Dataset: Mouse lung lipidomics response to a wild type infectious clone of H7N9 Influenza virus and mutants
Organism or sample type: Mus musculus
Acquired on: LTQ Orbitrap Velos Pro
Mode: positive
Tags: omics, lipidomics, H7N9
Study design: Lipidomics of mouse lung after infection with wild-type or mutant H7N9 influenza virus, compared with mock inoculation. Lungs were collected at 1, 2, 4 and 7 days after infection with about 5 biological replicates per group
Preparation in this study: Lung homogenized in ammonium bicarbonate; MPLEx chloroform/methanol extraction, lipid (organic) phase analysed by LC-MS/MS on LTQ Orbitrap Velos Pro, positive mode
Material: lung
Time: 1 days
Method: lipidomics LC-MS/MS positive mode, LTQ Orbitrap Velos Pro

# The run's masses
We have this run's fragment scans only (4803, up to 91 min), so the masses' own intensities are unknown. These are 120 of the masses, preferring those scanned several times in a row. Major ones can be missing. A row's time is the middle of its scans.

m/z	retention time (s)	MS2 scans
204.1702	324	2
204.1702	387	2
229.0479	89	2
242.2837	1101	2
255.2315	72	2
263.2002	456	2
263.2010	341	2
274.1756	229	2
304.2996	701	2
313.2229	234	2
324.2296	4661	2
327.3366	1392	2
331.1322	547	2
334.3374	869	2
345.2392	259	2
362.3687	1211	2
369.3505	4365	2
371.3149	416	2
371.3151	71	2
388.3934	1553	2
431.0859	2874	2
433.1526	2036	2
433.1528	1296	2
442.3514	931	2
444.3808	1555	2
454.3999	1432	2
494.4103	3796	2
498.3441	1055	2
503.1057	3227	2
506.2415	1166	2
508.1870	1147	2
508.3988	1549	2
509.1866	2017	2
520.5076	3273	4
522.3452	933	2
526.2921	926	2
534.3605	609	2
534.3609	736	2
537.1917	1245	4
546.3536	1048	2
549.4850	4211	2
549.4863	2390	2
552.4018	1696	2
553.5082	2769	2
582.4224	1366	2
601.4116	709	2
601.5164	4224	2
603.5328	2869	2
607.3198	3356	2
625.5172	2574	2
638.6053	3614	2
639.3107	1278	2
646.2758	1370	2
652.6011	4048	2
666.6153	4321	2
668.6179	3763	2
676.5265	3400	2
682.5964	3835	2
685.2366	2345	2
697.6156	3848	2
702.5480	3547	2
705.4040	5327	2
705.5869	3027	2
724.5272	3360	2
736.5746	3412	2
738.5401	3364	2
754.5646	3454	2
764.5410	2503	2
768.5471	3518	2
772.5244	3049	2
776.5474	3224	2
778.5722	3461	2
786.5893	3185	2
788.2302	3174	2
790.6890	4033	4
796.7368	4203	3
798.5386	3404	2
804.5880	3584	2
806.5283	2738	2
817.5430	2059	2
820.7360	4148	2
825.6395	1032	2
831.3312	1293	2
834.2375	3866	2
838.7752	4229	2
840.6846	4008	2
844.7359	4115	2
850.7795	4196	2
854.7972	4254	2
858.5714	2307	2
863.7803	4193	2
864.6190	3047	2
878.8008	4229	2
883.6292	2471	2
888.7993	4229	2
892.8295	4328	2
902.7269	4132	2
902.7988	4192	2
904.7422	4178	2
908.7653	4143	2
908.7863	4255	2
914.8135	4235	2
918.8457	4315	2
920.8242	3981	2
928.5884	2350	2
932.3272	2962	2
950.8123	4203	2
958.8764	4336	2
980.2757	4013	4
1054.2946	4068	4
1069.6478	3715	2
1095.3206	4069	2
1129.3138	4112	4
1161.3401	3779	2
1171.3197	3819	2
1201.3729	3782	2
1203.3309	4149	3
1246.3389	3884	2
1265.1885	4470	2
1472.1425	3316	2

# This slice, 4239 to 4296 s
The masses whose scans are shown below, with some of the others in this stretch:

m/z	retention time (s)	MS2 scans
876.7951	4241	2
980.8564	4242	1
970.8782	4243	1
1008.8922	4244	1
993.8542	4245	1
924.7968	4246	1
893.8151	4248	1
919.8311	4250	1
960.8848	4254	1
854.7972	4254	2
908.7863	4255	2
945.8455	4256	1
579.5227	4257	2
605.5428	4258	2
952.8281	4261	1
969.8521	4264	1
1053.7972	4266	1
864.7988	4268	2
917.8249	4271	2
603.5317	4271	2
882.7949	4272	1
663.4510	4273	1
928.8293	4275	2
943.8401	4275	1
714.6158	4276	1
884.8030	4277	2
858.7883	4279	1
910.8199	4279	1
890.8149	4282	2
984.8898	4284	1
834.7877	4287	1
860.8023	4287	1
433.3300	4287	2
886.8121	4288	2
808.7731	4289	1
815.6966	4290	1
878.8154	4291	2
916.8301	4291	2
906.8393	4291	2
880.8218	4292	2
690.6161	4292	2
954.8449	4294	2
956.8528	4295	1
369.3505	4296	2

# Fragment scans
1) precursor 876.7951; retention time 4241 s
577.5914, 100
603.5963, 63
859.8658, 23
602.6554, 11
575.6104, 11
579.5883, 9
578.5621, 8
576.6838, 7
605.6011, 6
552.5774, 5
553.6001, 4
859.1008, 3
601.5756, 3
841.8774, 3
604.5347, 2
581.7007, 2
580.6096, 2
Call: Ion formula C55H106NO6+; adduct and structure open. Class: Glycerolipids. A better scan would help confirm this.
Annotated peaks: 575.6104 C40H79O+; 577.5914 C39H77O2+

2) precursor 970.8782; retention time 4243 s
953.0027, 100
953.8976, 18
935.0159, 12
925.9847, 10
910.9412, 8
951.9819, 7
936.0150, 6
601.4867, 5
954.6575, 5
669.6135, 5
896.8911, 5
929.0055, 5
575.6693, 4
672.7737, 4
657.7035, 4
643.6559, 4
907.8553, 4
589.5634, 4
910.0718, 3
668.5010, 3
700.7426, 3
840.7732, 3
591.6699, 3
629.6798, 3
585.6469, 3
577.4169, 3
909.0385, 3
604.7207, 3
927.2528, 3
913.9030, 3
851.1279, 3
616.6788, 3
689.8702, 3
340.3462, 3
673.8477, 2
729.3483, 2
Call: Tentative composition C62H116NO6+.

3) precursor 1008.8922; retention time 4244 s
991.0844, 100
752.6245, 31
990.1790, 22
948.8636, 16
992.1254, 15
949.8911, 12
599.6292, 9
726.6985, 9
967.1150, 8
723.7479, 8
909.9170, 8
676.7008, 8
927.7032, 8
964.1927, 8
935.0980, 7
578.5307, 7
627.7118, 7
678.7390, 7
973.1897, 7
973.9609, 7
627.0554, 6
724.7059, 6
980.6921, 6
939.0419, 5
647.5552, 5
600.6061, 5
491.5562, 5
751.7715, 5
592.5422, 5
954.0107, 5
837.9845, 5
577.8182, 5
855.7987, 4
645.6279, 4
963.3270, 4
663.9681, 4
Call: Tentative composition C65H118NO6+.

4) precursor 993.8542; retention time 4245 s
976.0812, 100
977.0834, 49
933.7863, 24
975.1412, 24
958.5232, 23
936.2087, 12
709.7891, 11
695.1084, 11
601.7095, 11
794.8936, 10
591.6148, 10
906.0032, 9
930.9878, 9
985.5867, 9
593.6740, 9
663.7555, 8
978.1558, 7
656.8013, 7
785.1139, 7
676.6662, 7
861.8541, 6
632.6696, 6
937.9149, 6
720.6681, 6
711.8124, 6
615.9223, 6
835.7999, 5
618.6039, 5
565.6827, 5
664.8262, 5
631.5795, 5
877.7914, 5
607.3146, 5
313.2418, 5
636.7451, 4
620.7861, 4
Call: Tentative composition C63H113N2O6+. This ion alone may not settle the call.

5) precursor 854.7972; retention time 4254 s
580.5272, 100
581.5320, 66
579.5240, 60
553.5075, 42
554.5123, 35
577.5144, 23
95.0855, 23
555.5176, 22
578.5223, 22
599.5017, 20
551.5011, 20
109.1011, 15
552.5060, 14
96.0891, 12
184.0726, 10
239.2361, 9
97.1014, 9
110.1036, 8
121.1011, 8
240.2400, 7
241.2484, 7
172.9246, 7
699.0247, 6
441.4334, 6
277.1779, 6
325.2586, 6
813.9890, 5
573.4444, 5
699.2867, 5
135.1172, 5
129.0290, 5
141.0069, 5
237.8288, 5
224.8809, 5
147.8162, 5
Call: Small ions: 135.1172 C10H15+, 121.1011 C9H13+, 109.1011 C8H13+, 97.1014 C7H13+, 95.0855 C7H11+. No confident formula. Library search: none.

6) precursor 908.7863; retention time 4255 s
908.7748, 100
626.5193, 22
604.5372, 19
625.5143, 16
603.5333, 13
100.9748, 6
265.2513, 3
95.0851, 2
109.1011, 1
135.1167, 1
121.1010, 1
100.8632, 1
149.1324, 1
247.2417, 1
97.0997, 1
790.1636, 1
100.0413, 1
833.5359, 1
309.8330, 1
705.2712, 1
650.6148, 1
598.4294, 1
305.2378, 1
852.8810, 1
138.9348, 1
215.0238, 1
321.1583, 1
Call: Small ions: 149.1324 C11H17+, 135.1167 C10H15+, 121.1010 C9H13+, 109.1011 C8H13+, 95.0851 C7H11+. No confident formula. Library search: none.

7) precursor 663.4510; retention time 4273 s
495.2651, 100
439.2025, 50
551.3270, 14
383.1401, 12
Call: Likely Tris(2,4-di-tert-butylphenyl)phosphate, CC(C)(C)c1ccc(OP(=O)(Oc2ccc(C(C)(C)C)cc2C(C)(C)C)Oc2ccc(C(C)(C)C)cc2C(C)(C)C)c(C(C)(C)C)c1 or a close isomer (C42H63O4P, [M+H]+). Class: Organic phosphoric acids and derivatives.
Candidates for C42H63O4P [M+H]+, with the chance of each: 0.43 Tris(2,4-di-tert-butylphenyl)phosphate, CC(C)(C)c1ccc(OP(=O)(Oc2ccc(C(C)(C)C)cc2C(C)(C)C)Oc2ccc(C(C)(C)C)cc2C(C)(C)C)c(C(C)(C)C)c1; 0.03 tris(3,5-ditert-butylphenyl) phosphate, CC(C)(C)c1cc(OP(=O)(Oc2cc(C(C)(C)C)cc(C(C)(C)C)c2)Oc2cc(C(C)(C)C)cc(C(C)(C)C)c2)cc(C(C)(C)C)c1; 0.54 none of these
Annotated peaks: 383.1401 C22H24O4P+; 439.2025 C26H32O4P+; 495.2651 C30H40O4P+; 551.3270 C34H48O4P+

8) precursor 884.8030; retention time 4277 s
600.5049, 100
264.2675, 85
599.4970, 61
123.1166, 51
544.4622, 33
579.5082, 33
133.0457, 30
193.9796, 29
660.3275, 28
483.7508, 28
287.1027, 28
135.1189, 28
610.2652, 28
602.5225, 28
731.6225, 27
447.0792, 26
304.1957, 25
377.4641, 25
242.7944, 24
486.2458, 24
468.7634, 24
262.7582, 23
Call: Tentative composition C57H106NO5+. A better scan would help confirm this.

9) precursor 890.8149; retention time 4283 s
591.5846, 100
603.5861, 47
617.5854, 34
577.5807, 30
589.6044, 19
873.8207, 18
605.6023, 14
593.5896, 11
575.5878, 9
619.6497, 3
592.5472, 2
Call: Tentative composition C56H108NO6+. A better scan would help confirm this.

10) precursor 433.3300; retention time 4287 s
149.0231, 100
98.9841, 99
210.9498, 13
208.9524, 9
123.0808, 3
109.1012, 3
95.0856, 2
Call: Tentative composition C27H45O4+. Some main peaks are unassigned, so the spectrum may be mixed.

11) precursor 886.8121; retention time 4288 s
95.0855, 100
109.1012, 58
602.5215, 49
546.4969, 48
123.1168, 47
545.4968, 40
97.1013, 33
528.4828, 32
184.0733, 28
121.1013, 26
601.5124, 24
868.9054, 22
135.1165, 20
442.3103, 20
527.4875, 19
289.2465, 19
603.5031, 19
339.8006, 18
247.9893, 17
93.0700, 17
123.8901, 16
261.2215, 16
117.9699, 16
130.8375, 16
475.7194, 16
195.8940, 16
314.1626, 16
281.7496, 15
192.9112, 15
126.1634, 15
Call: Small ions: 135.1165 C10H15+, 123.1168 C9H15+, 121.1013 C9H13+, 109.1012 C8H13+, 97.1013 C7H13+, 95.0855 C7H11+, 93.0700 C7H9+. No confident formula. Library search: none.

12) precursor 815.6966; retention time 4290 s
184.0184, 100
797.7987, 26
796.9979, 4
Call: Tentative composition C47H96N2O6P+.

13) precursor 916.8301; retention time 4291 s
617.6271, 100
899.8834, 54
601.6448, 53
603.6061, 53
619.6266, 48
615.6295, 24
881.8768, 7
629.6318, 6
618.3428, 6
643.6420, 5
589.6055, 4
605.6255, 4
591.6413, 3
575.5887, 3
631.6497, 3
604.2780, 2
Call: Tentative composition C58H110NO6+.

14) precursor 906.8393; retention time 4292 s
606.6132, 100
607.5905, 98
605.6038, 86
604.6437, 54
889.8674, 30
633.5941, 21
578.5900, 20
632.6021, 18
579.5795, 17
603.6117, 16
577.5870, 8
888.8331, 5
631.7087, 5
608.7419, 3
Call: Tentative composition C57H110NO6+. The selected precursor is its M+2 isotope peak.

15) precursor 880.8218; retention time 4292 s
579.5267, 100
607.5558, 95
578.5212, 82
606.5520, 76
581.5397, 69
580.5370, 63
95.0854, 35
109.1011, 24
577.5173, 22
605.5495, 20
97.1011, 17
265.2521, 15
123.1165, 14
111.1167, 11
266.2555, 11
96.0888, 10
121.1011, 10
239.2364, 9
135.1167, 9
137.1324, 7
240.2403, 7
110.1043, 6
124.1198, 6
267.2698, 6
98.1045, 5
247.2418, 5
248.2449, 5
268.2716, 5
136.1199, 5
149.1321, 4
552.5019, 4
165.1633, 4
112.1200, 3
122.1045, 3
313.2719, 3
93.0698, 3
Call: Tentative composition C55H108NO6+. The selected precursor is its M+2 isotope peak.

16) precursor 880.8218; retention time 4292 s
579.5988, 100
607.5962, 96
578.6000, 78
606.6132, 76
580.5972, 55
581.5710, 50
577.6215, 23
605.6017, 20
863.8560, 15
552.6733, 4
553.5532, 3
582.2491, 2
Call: Ion formula C55H108NO6+; adduct and structure open. The selected precursor is its M+2 isotope peak.

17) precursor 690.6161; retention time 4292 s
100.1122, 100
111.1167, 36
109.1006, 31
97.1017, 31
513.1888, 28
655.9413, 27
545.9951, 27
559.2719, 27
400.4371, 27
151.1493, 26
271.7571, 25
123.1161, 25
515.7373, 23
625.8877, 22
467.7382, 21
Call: Tentative composition C47H80NO2+.

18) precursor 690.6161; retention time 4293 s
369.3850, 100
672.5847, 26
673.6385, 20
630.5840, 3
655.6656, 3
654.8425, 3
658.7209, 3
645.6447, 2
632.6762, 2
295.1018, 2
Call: Tentative composition C47H80NO2+. A better scan would help confirm this.

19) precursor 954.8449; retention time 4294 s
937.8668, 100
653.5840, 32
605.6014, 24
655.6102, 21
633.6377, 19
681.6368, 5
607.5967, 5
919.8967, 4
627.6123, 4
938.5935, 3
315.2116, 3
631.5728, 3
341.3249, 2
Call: Tentative composition C61H112NO6+. A better scan would help confirm this. Some main peaks are unassigned, so the spectrum may be mixed.

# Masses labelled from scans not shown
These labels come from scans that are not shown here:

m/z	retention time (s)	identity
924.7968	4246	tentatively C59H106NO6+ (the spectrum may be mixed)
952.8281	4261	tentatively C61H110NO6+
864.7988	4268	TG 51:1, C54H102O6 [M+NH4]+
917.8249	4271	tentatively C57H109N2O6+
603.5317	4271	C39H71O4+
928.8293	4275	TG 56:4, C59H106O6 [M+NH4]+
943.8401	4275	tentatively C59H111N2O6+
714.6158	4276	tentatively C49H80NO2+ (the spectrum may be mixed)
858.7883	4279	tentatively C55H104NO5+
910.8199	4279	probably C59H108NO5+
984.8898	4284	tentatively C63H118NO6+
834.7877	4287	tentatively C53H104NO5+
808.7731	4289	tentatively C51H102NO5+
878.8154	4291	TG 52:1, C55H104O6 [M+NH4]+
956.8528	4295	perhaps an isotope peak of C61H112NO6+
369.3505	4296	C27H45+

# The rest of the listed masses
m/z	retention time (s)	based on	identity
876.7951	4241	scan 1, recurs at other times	probably C55H106NO6+ (perhaps background, or a peak's tail)
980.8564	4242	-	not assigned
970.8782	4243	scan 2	tentatively C62H116NO6+
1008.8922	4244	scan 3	tentatively C65H118NO6+
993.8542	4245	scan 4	tentatively C63H113N2O6+
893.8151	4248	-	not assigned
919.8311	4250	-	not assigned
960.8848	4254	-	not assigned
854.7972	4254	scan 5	not assigned
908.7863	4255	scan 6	not assigned
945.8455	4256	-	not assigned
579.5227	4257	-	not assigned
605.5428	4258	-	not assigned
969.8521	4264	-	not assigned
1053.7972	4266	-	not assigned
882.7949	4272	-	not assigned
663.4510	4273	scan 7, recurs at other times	likely Tris(2,4-di-tert-butylphenyl)phosphate or an isomer, C42H63O4P [M+H]+, usually a lab contaminant (perhaps background, or a peak's tail)
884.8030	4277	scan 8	tentatively C57H106NO5+
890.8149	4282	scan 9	tentatively C56H108NO6+
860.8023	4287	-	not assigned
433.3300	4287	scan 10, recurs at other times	tentatively C27H45O4+ (the spectrum may be mixed) (perhaps background, or a peak's tail)
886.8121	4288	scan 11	not assigned
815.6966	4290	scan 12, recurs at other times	tentatively C47H96N2O6P+ (perhaps background, or a peak's tail)
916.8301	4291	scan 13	tentatively C58H110NO6+
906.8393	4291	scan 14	perhaps an isotope peak of C57H110NO6+
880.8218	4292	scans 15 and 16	perhaps an isotope peak of C55H108NO6+
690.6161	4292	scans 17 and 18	tentatively C47H80NO2+
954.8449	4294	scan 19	tentatively C61H112NO6+ (the spectrum may be mixed)